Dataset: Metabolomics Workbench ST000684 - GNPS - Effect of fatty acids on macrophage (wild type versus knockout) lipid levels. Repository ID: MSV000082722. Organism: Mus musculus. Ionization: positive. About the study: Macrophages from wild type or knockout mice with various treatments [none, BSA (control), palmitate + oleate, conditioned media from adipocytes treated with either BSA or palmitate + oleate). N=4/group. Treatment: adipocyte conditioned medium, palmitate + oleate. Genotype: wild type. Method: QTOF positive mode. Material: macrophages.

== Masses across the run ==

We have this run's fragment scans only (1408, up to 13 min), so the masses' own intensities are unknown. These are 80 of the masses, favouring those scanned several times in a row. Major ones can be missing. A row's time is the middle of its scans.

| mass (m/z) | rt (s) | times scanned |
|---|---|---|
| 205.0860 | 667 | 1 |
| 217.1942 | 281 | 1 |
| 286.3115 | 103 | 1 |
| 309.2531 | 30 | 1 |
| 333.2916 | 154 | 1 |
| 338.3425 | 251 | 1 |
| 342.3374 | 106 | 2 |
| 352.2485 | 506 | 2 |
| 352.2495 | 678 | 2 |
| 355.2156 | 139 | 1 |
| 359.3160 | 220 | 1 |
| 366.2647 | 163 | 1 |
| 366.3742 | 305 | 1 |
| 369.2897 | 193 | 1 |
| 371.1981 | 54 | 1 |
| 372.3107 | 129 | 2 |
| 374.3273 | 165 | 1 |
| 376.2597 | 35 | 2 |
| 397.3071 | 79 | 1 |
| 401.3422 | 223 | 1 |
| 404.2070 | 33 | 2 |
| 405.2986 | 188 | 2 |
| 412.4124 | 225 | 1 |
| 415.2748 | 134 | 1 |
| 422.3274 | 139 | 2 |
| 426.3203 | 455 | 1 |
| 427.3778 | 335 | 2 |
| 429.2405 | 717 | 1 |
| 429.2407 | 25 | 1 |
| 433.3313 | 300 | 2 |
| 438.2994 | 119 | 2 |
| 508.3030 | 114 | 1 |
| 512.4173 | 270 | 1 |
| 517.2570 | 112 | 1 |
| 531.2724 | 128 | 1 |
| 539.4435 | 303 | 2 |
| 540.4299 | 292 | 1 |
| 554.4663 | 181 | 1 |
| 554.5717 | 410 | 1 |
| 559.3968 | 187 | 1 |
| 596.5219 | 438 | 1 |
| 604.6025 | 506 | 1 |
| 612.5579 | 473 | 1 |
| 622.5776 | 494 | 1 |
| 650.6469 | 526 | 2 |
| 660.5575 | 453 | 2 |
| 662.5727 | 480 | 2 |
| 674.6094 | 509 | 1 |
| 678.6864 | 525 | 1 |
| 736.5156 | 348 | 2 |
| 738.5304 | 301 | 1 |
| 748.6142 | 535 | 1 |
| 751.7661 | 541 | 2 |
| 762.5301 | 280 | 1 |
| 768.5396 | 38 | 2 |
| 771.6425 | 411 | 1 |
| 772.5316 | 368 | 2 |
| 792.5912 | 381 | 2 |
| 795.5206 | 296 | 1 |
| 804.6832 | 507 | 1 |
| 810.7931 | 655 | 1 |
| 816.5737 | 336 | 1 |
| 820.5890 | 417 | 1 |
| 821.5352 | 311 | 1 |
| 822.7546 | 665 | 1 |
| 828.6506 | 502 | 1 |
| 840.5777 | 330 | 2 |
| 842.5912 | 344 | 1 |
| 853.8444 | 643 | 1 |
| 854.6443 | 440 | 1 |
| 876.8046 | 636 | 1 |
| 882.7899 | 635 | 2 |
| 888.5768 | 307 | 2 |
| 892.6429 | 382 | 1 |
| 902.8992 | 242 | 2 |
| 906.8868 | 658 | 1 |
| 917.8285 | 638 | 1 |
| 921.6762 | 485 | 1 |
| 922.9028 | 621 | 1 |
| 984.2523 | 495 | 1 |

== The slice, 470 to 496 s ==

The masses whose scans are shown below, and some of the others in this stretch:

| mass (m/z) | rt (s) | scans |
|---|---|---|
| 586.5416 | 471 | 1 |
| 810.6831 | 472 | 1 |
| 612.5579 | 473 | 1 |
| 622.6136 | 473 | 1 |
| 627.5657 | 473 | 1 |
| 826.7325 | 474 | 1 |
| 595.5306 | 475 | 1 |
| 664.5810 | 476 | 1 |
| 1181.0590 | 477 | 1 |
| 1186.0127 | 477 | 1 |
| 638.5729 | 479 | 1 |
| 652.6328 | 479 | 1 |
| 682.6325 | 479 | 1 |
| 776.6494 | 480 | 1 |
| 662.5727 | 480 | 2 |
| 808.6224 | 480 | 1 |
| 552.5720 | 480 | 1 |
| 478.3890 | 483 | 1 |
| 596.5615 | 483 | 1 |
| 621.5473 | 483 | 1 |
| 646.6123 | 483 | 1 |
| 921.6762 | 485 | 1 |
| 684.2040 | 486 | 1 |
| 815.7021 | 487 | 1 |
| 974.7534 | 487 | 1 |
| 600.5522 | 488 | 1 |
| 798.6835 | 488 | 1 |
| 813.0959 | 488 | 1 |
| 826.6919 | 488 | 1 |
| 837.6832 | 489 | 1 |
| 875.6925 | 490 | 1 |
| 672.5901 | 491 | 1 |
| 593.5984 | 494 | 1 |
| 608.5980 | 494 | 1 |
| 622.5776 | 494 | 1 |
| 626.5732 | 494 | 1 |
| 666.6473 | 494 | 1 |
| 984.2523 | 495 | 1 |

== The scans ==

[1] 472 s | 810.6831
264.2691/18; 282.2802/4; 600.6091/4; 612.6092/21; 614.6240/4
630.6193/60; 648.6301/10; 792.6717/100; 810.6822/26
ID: Composition C48H92NO8+; not identified further. Estimated probability 1.00. Class: Sphingolipids.

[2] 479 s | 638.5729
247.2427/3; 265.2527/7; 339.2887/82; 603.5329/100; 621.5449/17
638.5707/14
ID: The fragments point to diacylglycerol: DG 18:1_18:1, C39H72O5, [M+NH4]+. Chain lengths come from the fragments; sn-positions and double-bond positions are open.

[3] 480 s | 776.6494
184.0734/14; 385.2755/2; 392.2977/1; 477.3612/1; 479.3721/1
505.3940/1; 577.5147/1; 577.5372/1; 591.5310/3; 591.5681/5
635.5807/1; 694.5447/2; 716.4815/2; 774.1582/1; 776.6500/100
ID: [M+H]+ of PC O-36:0, C44H90NO7P (rule-based lipid annotation).

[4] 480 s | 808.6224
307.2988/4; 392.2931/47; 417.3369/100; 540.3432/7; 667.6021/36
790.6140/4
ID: Assigned product ions: 790.6140 C47H85NO6P+, 667.6021 C45H79O3+, 540.3432 C29H51NO6P+, 417.3369 C27H45O3+, 307.2988 C21H39O+. C47H87NO7P+; most likely C47H86NO7P as [M+H]+. No structure assigned. Estimated probability 0.99. Class: Glycerophospholipids.

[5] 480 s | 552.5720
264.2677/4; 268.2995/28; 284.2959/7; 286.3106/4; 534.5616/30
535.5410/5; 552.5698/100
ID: C36H74NO2+; most likely C36H73NO2 as [M+H]+. No structure assigned. Estimated probability 0.98.

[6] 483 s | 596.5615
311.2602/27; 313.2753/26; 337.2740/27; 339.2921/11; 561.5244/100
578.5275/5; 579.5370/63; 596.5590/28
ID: Assigned product ions: 579.5370 C37H71O4+, 561.5244 C37H69O3+, 313.2753 C19H37O3+. Composition C37H74NO4+; not identified further. Estimated probability 1.00. Class: Glycerolipids.

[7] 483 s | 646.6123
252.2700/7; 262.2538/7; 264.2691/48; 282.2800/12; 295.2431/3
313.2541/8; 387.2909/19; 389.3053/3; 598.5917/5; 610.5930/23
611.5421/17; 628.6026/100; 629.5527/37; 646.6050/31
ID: Fragment formulas: 628.6026 C42H78NO2+, 610.5930 C42H76NO+, 282.2800 C18H36NO+, 264.2691 C18H34N+. [M+H]+ of Cer 18:1;O2/24:2, C42H79NO3 (rule-based lipid annotation).

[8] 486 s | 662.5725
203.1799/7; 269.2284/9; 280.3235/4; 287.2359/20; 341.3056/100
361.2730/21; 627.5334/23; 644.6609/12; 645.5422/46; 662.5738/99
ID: diacylglycerol; DG 18:0_20:4; C41H72O5; [M+NH4]+.

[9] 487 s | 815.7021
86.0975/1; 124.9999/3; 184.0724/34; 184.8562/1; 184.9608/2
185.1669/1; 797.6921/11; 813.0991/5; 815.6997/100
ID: Fragment formulas: 797.6921 C47H94N2O5P+, 184.0724 C5H15NO4P+, 124.9999 C2H6O4P+. [M+H]+ of SM 42:1;O2, C47H95N2O6P (rule-based lipid annotation). Only the total of carbons and double bonds is known.

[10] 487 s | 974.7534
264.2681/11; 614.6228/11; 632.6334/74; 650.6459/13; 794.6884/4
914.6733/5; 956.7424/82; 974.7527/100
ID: Assigned product ions: 956.7424 C54H102NO12+, 650.6459 C42H84NO3+, 632.6334 C42H82NO2+, 264.2681 C18H34N+. C54H104NO13+; most likely C54H103NO13 as [M+H]+. No structure assigned. Estimated probability 1.00. Class: Sphingolipids.

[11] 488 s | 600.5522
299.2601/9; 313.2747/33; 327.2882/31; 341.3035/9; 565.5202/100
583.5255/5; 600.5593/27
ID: Tentative composition C36H74NO5+.

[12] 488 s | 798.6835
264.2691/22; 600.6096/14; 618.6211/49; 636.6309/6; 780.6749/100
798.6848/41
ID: C47H92NO8+; most likely C47H91NO8 as [M+H]+. No structure assigned. Estimated probability 1.00. Class: Sphingolipids.

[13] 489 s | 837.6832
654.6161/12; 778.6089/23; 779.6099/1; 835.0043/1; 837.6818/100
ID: Appears at about the same time as scan 9, and together they fit one molecule, C47H95N2O6P, as [M+H]+ there and [M+Na]+ here. [M+Na]+ of SM 42:1;O2, C47H95N2O6P. Estimated probability 0.94.

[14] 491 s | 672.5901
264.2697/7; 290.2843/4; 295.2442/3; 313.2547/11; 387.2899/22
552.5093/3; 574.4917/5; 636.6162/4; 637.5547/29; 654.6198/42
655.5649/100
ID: Fragments: 655.5649 C43H75O4+, 637.5547 C43H73O3+. C43H78NO4+; most likely C43H74O4 as [M+NH4]+. No structure assigned. Estimated probability 0.98. Class: Glycerolipids.

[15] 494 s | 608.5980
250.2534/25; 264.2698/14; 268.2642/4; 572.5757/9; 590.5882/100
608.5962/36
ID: C39H78NO3+; most likely C39H77NO3 as [M+H]+. No structure assigned. Estimated probability 0.99. Class: Sphingolipids.

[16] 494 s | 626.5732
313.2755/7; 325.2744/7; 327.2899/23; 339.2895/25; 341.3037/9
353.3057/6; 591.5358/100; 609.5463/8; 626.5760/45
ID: diacylglycerol; DG 35:1; C38H72O5; [M+NH4]+.

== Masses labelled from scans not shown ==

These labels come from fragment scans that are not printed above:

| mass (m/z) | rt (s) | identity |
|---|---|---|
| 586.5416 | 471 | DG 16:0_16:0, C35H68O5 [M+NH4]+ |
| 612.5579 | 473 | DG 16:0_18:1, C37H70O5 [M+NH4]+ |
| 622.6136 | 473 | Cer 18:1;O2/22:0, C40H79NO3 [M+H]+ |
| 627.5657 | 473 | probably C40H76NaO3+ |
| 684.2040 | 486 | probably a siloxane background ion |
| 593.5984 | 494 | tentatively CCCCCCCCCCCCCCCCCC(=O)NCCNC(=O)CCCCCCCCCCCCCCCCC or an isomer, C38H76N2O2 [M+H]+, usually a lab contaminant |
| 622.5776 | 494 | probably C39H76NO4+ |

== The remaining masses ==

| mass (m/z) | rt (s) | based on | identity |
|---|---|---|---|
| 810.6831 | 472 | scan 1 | C48H92NO8+ |
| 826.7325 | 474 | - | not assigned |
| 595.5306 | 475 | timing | probably [M+H]+ of the molecule that gives 612.5579 (DG 16:0_18:1) |
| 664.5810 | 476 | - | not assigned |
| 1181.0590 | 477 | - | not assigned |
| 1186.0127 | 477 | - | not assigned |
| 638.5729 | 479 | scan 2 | DG 18:1_18:1, C39H72O5 [M+NH4]+ |
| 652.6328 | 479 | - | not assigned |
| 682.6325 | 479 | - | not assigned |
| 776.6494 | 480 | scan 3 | PC O-36:0, C44H90NO7P [M+H]+ |
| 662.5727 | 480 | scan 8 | DG 18:0_20:4, C41H72O5 [M+NH4]+ |
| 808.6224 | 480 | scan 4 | probably C47H86NO7P [M+H]+ |
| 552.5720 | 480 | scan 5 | probably C36H73NO2 [M+H]+ |
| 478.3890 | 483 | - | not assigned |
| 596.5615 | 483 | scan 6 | C37H74NO4+ |
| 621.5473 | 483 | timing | probably [M+H]+ of the molecule that gives 638.5729 (DG 18:1_18:1) |
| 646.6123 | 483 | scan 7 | Cer 18:1;O2/24:2, C42H79NO3 [M+H]+ |
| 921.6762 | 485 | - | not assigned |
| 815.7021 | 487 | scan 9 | SM 42:1;O2, C47H95N2O6P [M+H]+ |
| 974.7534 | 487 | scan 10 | probably C54H103NO13 [M+H]+ |
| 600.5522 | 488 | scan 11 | tentatively C36H74NO5+ |
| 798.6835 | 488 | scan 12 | probably C47H91NO8 [M+H]+ |
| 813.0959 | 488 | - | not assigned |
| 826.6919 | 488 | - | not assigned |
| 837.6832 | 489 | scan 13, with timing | probably [M+Na]+ of the molecule that gives 815.7021 (SM 42:1;O2) |
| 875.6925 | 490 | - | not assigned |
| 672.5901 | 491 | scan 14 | probably C43H74O4 [M+NH4]+ |
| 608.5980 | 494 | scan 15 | probably C39H77NO3 [M+H]+ |
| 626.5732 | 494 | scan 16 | DG 35:1, C38H72O5 [M+NH4]+ |
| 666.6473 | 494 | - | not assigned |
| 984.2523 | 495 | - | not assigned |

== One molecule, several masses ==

- At 473 s, 2 masses probably come from one molecule, DG 16:0_18:1 (C37H70O5): 612.5579 [M+NH4]+ and 595.5306 [M+H]+.
- At 479 s, 2 masses probably come from one molecule, DG 18:1_18:1 (C39H72O5): 638.5729 [M+NH4]+ and 621.5473 [M+H]+.
- At 487 s, 2 masses probably come from one molecule, SM 42:1;O2 (C47H95N2O6P): 815.7021 [M+H]+ and 837.6832 [M+Na]+.